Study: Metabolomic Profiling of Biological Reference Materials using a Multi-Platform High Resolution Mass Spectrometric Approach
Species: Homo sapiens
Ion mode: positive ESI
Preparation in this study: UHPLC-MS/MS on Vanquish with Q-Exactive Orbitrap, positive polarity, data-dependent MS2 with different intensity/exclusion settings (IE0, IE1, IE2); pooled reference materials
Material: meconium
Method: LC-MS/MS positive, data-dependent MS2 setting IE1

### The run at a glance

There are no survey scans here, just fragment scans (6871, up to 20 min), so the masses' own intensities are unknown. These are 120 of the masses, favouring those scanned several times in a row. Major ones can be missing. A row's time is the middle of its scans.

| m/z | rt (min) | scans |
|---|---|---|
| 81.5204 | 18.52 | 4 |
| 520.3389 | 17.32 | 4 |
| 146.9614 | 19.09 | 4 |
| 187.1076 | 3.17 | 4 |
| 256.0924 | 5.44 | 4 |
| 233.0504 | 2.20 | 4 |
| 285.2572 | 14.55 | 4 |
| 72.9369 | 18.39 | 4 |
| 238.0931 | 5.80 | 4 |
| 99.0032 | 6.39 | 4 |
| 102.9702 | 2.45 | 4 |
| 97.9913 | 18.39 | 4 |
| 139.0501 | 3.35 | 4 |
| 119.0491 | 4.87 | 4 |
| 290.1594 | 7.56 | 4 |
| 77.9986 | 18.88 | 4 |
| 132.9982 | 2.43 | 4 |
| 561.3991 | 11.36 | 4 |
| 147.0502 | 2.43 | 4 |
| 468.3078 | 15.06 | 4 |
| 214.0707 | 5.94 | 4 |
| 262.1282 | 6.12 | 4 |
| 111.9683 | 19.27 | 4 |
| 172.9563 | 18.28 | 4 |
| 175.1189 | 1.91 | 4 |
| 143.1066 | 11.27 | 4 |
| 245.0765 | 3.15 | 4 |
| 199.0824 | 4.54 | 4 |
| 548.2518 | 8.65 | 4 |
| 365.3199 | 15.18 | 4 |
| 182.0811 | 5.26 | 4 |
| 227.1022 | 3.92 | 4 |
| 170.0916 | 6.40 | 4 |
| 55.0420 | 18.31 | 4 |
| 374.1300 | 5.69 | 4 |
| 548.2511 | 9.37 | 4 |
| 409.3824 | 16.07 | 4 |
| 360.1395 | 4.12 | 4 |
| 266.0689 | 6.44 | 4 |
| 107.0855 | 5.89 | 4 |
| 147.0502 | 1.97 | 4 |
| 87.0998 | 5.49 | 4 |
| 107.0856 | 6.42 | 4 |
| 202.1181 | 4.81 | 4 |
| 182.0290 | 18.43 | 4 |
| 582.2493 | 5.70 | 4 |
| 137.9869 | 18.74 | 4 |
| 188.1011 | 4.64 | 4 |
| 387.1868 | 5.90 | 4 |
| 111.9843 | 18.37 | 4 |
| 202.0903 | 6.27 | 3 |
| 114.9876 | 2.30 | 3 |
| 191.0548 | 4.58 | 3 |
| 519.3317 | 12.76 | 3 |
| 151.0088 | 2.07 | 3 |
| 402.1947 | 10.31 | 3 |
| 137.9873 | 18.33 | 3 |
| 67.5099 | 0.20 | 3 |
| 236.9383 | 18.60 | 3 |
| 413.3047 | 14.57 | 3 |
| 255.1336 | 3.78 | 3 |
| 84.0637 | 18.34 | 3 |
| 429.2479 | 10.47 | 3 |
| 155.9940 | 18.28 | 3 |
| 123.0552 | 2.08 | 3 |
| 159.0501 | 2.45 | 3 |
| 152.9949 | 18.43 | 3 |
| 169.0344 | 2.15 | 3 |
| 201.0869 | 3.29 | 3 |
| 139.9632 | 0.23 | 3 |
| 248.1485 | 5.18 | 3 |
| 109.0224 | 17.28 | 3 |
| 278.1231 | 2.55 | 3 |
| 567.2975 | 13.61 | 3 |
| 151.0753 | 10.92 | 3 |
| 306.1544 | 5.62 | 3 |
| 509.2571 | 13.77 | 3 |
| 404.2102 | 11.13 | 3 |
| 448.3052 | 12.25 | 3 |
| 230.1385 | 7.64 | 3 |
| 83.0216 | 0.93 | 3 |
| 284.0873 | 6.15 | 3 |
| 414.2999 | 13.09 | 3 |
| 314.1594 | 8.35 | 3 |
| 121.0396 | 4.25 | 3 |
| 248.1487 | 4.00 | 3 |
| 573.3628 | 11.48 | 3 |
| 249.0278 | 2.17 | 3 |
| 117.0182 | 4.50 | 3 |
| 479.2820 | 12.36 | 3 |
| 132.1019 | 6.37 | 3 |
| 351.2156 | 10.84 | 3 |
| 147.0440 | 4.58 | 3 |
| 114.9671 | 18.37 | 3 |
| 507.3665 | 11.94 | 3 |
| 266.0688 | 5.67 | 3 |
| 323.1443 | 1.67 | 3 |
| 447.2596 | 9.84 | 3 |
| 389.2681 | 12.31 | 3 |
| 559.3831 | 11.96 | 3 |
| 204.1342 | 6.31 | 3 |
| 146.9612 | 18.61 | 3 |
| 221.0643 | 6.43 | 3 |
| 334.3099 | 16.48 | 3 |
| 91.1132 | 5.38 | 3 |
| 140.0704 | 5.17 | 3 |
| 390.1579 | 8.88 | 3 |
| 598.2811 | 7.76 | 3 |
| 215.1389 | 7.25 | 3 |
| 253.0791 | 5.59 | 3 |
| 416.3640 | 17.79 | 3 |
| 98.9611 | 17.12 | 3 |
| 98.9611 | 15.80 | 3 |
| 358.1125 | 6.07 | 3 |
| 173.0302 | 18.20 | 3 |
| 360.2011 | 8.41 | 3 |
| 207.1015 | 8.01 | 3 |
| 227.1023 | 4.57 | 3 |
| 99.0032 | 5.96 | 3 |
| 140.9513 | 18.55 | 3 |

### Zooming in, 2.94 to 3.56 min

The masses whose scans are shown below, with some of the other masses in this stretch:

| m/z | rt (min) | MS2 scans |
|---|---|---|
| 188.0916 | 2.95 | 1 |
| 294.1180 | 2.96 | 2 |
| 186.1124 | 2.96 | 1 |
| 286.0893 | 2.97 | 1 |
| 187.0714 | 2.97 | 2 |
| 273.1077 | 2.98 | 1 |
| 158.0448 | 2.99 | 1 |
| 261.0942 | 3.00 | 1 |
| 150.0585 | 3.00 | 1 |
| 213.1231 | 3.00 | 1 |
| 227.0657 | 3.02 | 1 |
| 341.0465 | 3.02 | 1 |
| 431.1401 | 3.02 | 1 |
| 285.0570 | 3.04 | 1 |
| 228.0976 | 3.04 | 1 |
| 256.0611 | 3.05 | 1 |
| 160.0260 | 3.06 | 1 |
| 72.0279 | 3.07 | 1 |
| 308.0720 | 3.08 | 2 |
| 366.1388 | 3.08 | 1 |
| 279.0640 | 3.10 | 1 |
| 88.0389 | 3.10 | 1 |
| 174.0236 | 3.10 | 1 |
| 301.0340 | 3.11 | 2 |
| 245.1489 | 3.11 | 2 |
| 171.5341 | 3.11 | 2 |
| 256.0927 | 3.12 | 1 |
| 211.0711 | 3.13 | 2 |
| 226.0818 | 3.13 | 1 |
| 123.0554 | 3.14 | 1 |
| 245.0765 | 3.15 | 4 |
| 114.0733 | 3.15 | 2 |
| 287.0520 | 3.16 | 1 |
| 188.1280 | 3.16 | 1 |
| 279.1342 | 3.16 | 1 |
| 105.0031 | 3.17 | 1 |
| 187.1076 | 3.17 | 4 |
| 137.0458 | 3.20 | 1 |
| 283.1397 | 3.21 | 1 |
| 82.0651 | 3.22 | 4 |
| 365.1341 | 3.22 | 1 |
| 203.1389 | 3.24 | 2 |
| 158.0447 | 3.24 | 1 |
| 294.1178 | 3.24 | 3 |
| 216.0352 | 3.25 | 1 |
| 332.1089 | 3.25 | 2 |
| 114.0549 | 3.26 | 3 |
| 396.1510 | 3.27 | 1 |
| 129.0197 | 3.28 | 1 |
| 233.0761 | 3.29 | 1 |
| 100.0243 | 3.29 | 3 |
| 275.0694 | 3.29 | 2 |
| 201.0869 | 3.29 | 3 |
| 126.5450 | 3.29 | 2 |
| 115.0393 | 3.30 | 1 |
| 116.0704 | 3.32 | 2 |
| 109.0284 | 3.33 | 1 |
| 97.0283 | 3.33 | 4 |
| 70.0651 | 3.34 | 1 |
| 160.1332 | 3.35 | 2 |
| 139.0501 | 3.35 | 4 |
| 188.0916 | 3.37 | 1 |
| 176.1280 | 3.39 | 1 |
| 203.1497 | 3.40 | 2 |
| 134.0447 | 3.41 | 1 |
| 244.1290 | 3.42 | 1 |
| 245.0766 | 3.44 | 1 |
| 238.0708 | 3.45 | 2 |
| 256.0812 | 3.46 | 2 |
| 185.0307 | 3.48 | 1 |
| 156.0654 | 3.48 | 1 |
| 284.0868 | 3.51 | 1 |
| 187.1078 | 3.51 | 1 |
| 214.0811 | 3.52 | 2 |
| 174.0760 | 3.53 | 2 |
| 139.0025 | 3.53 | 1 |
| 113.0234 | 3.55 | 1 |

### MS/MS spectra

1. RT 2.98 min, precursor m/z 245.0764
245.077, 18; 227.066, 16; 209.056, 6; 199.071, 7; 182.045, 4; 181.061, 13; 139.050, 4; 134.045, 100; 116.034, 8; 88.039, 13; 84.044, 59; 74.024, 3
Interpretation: Assigned product ions: 134.045 C4H8NO4+, 84.044 C4H6NO+. The ion is C9H13N2O6+. Estimated probability 1.00.

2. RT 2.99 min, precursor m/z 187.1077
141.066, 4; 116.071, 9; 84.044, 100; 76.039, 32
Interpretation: Assigned ions: 84.044 C4H6NO+, 76.039 C2H6NO2+. Likely formula C8H14N2O3 ([M+H]+, ion C8H15N2O3+). Estimated probability 0.71.

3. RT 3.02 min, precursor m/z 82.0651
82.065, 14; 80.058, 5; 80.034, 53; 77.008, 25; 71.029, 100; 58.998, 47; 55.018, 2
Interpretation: Tentative composition C5H8N+. A better scan would help confirm this. Much of the strong signal is not assigned to this ion.

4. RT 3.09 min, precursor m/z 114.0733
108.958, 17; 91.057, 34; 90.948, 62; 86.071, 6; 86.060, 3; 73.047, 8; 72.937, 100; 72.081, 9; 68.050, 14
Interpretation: No confident match or formula.

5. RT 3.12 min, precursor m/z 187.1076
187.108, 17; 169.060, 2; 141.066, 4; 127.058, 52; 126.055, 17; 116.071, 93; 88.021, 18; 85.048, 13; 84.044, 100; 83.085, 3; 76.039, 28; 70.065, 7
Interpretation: Peaks explained: 116.071 C5H10NO2+, 84.044 C4H6NO+, 76.039 C2H6NO2+. Tentatively Alanyl-proline, CC(N)C(=O)N1CCCC1C(=O)O or a related isomer (C8H14N2O3, [M+H]+). Estimated probability 0.54. Likely class: Carboxylic acids and derivatives.

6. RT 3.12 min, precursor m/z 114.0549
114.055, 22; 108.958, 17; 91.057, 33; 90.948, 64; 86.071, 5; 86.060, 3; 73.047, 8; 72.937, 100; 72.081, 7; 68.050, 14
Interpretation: Losses from the precursor: CH2O2 to 68.050. The ion is C5H8NO2+. A better scan would help confirm this. Much of the strong signal is not assigned to this ion.

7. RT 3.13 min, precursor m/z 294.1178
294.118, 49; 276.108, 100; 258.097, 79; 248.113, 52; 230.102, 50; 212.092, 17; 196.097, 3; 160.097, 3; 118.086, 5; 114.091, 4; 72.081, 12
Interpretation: Assigned product ions: 276.108 C11H18NO7+, 258.097 C11H16NO6+, 248.113 C10H18NO6+. Likely formula C11H19NO8 ([M+H]+, ion C11H20NO8+). Estimated probability 0.99. Likely class: Carboxylic acids and derivatives.
Possible structures for C11H19NO8 [M+H]+ (probability):
CC(C)C(NC(=O)C1OC(O)C(O)C(O)C1O)C(=O)O (in silico): 0.22
something else: 0.78

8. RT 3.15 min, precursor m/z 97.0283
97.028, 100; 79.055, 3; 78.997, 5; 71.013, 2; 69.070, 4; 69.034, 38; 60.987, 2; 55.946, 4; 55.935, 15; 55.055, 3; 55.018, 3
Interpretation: Losses from the precursor: CO to 69.034. Fragments: 69.034 C4H5O+, 55.018 C3H3O+. Tentative composition C5H5O2+. Estimated probability 0.62.
Possible structures for C5H4O2 [M+H]+ (probability):
4-Pyrone, O=c1ccocc1: 0.11
Furfural, O=Cc1ccco1: 0.05
something else: 0.84

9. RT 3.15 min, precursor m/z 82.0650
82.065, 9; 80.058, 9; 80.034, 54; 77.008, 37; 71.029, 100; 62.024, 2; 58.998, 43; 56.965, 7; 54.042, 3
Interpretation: Tentative composition C5H8N+. A better scan would help confirm this. Much of the strong signal is not assigned to this ion.

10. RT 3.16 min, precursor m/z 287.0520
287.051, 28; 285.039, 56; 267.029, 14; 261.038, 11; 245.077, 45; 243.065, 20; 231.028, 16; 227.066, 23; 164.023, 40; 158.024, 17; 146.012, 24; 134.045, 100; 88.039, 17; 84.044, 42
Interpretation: Small ions: 88.039 C3H6NO2+, 84.044 C4H6NO+. Often a marker: 84.044 (glutamate or glutamine fragment); isomers are possible.

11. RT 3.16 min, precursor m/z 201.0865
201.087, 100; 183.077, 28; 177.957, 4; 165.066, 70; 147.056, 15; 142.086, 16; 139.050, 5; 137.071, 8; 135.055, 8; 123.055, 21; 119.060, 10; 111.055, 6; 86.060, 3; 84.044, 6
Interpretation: Losses from the precursor: H2O to 183.077, 2 H2O to 165.066, 3 H2O to 147.056, CH2O2 + H2O to 137.071. Assigned ions: 183.077 C8H11N2O3+, 165.066 C8H9N2O2+, 142.086 C7H12NO2+, 123.055 C6H7N2O+. [M+H]+ of C8H12N2O4; best candidate, uncertain: 1-pyrazin-2-ylbutane-1,2,3,4-tetrol, OCC(O)C(O)C(O)c1cnccn1. Estimated probability 0.62. Likely class: Diazines.
Possible structures for C8H12N2O4 [M+H]+ (probability):
1-pyrazin-2-ylbutane-1,2,3,4-tetrol, OCC(O)C(O)C(O)c1cnccn1: 0.62
mannoimidazole, OCC1C(O)C(O)C(O)c2nccn21: 0.05
something else: 0.33

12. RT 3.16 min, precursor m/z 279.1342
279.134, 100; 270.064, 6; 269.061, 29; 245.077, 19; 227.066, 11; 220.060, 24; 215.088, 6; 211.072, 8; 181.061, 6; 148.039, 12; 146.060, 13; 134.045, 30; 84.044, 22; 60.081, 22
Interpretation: Losses from the precursor: C3H9N to 220.060, C5H8 to 211.072. Tentative composition C14H19N2O4+. A better scan would help confirm this. Estimated probability 0.58.

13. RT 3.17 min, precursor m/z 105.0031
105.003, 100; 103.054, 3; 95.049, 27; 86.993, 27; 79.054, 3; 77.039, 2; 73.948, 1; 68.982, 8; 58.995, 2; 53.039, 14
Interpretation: Losses from the precursor: H2O to 86.993, 2 H2O to 68.982.

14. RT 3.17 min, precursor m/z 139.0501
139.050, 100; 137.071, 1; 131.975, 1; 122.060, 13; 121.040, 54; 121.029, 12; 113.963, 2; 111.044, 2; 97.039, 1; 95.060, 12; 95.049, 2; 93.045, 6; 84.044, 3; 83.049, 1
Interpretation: Losses from the precursor: H2O to 121.040, CO2 to 95.060, CH2O2 to 93.045. Fragments: 121.040 C6H5N2O+, 95.060 C5H7N2+, 93.045 C5H5N2+, 84.044 C4H6NO+. Tentatively Urocanic acid, O=C(O)C=Cc1cnc[nH]1 or a related isomer (C6H6N2O2, [M+H]+). Estimated probability 0.54.
Possible structures for C6H6N2O2 [M+H]+ (probability):
Urocanic acid, O=C(O)C=Cc1cnc[nH]1: 0.32
2-(1H-pyrimidin-6-ylidene)acetic acid, O=C(O)C=C1C=CN=CN1: 0.15
something else: 0.53

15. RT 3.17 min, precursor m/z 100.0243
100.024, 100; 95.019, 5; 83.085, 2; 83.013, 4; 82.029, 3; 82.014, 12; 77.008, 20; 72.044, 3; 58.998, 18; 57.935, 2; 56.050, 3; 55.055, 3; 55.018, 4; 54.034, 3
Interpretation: Reads as magnesium adduct ion (MgC2H6NO2+). A better scan would help confirm this. Estimated probability 0.86.

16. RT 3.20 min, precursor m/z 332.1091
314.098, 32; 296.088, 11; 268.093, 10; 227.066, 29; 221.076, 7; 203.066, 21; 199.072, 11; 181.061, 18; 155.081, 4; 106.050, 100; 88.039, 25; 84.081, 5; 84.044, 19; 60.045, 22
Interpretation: Losses from the precursor: H2O to 314.098, 2 H2O to 296.088, C5H7NO3 to 203.066. Assigned ions: 314.098 C12H16N3O7+, 227.066 C9H11N2O5+, 106.050 C3H8NO3+. Likely formula C12H17N3O8 ([M+H]+, ion C12H18N3O8+). Estimated probability 0.87.
Possible structures (probability):
Glu-Asp-Ser, NC(CCC(=O)O)C(=O)NC(CC(=O)O)C(=O)NC(CO)C(=O)O as [M+H-H2O]+: 0.08
O=C(O)CC(NC(=O)C1CCC(=O)N1)C(=O)NC(CO)C(=O)O as [M+H]+ (in silico): 0.05
something else: 0.87

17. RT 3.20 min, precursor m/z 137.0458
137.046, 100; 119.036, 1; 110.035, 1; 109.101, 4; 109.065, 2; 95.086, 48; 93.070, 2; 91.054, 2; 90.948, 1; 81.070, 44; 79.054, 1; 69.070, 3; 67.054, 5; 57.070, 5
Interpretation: Likely formula C5H4N4O ([M+H]+, ion C5H5N4O+).

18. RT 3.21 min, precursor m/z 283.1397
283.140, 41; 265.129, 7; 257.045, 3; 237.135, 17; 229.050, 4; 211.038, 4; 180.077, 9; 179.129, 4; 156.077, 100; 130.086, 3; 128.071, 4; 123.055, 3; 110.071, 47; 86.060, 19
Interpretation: Losses from the precursor: CH2O2 to 237.135. Assigned product ions: 156.077 C6H10N3O2+, 110.071 C5H8N3+, 86.060 C4H8NO+. [M+H]+ of C12H18N4O4; best candidate, uncertain: CC(=O)NCCCC(=O)NC(Cc1cnc[nH]1)C(=O)O. Estimated probability 0.56. Likely class: Carboxylic acids and derivatives.
Possible structures for C12H18N4O4 [M+H]+ (probability):
CC(=O)NCCCC(=O)NC(Cc1cnc[nH]1)C(=O)O: 0.56
something else: 0.44

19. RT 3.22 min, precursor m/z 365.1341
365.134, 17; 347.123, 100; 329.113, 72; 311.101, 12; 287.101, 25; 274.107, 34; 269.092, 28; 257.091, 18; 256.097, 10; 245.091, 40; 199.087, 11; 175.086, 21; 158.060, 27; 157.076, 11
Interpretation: Assigned product ions: 347.123 C17H19N2O6+, 329.113 C17H17N2O5+, 274.107 C15H16NO4+, 245.091 C13H13N2O3+. Likely formula C17H20N2O7 ([M+H]+, ion C17H21N2O7+). Estimated probability 0.91.

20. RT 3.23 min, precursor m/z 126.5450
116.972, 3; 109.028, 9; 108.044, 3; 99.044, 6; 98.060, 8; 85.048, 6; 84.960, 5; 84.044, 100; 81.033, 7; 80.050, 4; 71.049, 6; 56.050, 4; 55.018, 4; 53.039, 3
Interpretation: Unknown.

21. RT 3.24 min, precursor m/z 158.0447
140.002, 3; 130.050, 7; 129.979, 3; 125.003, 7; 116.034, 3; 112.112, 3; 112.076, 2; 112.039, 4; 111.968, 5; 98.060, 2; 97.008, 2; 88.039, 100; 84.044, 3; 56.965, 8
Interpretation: Fragments: 130.050 C5H8NO3+, 88.039 C3H6NO2+. The ion is C6H8NO4+. Estimated probability 0.99. Likely class: Carboxylic acids and derivatives.

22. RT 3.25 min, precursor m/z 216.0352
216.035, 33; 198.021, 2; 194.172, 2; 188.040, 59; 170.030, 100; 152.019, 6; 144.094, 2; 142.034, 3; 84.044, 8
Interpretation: Losses from the precursor: CO to 188.040, CH2O2 to 170.030.

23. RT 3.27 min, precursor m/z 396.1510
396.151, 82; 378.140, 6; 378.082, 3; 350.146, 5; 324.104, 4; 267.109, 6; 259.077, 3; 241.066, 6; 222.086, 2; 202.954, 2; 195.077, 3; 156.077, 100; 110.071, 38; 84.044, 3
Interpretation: Peaks explained: 378.140 C16H20N5O6+, 267.109 C11H15N4O4+, 156.077 C6H10N3O2+, 110.071 C5H8N3+. Tentatively NC(CCC(=O)O)C(=O)NC(CCC(=O)O)C(=O)NC(Cc1cnc[nH]1)C(=O)O or a related isomer (C16H23N5O8, [M+H-H2O]+). Estimated probability 0.52. Likely class: Polypeptides.

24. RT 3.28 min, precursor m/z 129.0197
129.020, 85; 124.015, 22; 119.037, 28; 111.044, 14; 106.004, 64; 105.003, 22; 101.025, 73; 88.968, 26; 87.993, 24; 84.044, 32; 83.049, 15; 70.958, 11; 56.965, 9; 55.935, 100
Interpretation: Losses from the precursor: CO to 101.025.

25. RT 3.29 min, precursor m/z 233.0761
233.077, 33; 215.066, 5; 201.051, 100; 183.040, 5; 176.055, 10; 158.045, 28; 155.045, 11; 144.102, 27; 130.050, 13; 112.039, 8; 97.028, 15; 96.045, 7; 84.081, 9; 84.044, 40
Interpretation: Losses from the precursor: CH4O to 201.051, C2H5NO2 to 158.045. Assigned ions: 201.051 C7H9N2O5+, 158.045 C6H8NO4+, 97.028 C5H5O2+, 84.044 C4H6NO+. Tentative composition C8H13N2O6+. Estimated probability 0.65.

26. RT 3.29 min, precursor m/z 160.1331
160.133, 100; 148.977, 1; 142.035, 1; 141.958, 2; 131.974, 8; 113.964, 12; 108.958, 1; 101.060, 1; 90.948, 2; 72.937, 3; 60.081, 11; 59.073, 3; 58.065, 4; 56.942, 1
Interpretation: Fragment formulas: 101.060 C5H9O2+, 60.081 C3H10N+, 58.065 C3H8N+. Tentative composition C8H18NO2+.

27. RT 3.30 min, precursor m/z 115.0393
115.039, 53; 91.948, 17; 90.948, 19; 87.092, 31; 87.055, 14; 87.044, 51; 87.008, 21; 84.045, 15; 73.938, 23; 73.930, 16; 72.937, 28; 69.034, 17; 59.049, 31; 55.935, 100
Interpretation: Losses from the precursor: CO to 87.044, C2H4 to 87.008, CH2O2 to 69.034. Small ions: 87.044 C4H7O2+, 87.008 C3H3O3+, 69.034 C4H5O+, 59.049 C3H7O+.

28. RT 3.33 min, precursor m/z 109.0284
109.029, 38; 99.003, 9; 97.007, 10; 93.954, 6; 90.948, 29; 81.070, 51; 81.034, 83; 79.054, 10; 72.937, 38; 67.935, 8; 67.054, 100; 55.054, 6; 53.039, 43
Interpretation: Losses from the precursor: CO to 81.034. Assigned product ions: 81.034 C5H5O+, 53.039 C4H5+. The ion is C6H5O2+. Possibly formed in the source.

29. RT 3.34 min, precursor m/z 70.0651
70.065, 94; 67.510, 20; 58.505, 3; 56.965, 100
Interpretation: The ion is C4H8N+. Another ion of the same compound would help confirm this. Much of the strong signal is not assigned to this ion.

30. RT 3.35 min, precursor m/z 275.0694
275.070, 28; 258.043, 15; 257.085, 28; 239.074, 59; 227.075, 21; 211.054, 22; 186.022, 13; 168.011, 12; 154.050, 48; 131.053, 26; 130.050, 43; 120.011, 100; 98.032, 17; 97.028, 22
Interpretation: Fragment formulas: 154.050 C7H8NO3+, 120.011 C3H6NO2S+. The ion is C10H15N2O5S+. Estimated probability 0.92. Likely class: Carboxylic acids and derivatives.

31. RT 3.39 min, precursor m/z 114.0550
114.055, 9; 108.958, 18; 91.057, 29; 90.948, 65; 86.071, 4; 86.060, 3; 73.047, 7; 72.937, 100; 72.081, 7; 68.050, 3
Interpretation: The ion is C5H8NO2+. A better scan would help confirm this. Much of the strong signal is not assigned to this ion.

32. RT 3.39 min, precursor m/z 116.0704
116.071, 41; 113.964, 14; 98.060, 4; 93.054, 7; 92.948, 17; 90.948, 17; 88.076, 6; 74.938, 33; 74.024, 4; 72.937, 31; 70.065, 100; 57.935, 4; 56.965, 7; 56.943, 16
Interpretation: Losses from the precursor: CH2O2 to 70.065. Fragments: 98.060 C5H8NO+, 88.076 C4H10NO+, 70.065 C4H8N+. The ion is C5H10NO2+. Possibly formed in the source.

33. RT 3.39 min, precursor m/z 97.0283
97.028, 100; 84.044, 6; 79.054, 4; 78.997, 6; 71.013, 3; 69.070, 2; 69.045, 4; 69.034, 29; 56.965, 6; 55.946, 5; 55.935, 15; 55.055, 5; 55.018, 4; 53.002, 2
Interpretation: Losses from the precursor: CO to 69.034, C2H2O to 55.018. Assigned product ions: 71.013 C3H3O2+, 69.034 C4H5O+, 55.018 C3H3O+, 53.002 C3HO+. Tentative composition C5H5O2+. Possibly formed in the source.

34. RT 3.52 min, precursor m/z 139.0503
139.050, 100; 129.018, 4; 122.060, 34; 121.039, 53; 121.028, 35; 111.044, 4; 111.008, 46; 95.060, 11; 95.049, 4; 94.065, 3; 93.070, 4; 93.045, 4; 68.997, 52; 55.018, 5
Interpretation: Assigned product ions: 121.039 C6H5N2O+, 95.060 C5H7N2+, 68.997 C3HO2+, 55.018 C3H3O+. Likely formula C6H6N2O2 ([M+H]+, ion C6H7N2O2+). Estimated probability 0.96.

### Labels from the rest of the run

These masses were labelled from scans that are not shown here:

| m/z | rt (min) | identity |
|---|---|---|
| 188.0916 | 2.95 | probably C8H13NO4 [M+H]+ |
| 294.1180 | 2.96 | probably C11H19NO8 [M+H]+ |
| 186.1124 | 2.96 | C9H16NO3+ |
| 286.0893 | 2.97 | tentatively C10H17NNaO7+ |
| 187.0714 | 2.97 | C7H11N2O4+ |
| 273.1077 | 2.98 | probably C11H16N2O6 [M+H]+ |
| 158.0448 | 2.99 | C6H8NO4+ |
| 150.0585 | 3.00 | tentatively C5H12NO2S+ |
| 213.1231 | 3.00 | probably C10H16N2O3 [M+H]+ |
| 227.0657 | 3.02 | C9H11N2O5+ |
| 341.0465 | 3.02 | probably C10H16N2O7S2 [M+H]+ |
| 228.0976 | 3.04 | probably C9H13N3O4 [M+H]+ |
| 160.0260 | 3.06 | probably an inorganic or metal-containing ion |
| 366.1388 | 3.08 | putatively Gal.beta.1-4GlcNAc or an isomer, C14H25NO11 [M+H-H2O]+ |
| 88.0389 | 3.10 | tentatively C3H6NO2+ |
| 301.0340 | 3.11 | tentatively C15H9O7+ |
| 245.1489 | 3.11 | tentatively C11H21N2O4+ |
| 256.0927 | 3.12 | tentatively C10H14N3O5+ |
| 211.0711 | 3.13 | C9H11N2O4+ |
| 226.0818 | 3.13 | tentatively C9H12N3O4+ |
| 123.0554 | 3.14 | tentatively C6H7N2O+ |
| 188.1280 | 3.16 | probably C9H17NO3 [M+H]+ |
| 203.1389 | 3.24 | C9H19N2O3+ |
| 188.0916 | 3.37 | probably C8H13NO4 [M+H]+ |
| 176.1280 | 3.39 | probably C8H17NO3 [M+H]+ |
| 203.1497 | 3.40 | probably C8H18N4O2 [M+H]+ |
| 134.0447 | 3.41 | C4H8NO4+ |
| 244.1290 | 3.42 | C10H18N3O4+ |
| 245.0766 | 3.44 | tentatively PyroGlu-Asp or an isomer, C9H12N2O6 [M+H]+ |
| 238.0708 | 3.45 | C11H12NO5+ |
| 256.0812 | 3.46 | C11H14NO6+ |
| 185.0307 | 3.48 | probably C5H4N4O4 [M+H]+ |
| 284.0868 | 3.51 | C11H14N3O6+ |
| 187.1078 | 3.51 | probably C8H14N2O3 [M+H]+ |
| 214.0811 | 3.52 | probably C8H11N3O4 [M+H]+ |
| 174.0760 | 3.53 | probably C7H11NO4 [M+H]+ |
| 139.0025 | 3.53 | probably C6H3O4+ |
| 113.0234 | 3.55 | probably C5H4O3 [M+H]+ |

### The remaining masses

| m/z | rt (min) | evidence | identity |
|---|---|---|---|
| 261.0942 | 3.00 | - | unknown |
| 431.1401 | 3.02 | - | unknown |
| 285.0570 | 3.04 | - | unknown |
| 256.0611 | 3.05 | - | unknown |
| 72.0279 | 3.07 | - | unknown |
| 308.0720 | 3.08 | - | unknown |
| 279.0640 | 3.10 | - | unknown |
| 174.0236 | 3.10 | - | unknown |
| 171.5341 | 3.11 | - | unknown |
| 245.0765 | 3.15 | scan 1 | C9H13N2O6+ |
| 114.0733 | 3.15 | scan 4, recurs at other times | unknown (perhaps background, or a peak's tail) |
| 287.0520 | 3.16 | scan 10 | unknown |
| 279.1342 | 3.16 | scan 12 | tentatively C14H19N2O4+ |
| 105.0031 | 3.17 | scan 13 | unknown |
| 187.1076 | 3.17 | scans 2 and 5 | tentatively Alanyl-proline or an isomer, C8H14N2O3 [M+H]+ |
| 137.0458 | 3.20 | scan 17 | probably C5H4N4O [M+H]+ |
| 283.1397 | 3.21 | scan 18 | tentatively CC(=O)NCCCC(=O)NC(Cc1cnc[nH]1)C(=O)O, C12H18N4O4 [M+H]+ |
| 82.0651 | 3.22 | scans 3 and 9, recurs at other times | tentatively C5H8N+ (the spectrum may be mixed) (perhaps background, or a peak's tail) |
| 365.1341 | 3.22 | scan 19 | probably C17H20N2O7 [M+H]+ |
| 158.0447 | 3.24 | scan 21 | C6H8NO4+ |
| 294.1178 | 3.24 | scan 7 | probably C11H19NO8 [M+H]+ |
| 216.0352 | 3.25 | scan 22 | unknown |
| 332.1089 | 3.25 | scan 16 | probably C12H17N3O8 [M+H]+ |
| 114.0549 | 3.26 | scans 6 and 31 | probably C5H8NO2+ (the spectrum may be mixed) |
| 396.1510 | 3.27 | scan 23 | tentatively NC(CCC(=O)O)C(=O)NC(CCC(=O)O)C(=O)NC(Cc1cnc[nH]1)C(=O)O or an isomer, C16H23N5O8 [M+H-H2O]+ |
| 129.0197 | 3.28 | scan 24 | unknown |
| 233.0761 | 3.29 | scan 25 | tentatively C8H13N2O6+ |
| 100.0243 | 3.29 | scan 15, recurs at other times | probably a magnesium adduct ion (perhaps background, or a peak's tail) |
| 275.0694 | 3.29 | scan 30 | C10H15N2O5S+ |
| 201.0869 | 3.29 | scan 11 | tentatively 1-pyrazin-2-ylbutane-1,2,3,4-tetrol, C8H12N2O4 [M+H]+ |
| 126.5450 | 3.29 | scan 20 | unknown |
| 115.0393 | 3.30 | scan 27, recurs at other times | unknown (perhaps background, or a peak's tail) |
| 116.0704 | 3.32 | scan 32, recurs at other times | probably C5H10NO2+ (perhaps background, or a peak's tail) |
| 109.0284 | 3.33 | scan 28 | probably C6H5O2+ |
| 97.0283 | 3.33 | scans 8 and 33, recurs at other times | tentatively C5H5O2+ (perhaps background, or a peak's tail) |
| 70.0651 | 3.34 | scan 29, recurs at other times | probably C4H8N+ (the spectrum may be mixed) (perhaps background, or a peak's tail) |
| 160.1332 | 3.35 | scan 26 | tentatively C8H18NO2+ |
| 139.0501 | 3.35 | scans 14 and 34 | tentatively Urocanic acid or an isomer, C6H6N2O2 [M+H]+ |
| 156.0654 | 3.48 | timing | probably [M+H-H2O]+ of the molecule that gives 174.0760 (C7H11NO4) |

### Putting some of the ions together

- At 3.53 min, 2 masses probably come from one molecule, C7H11NO4: 174.0760 [M+H]+ and 156.0654 [M+H-H2O]+.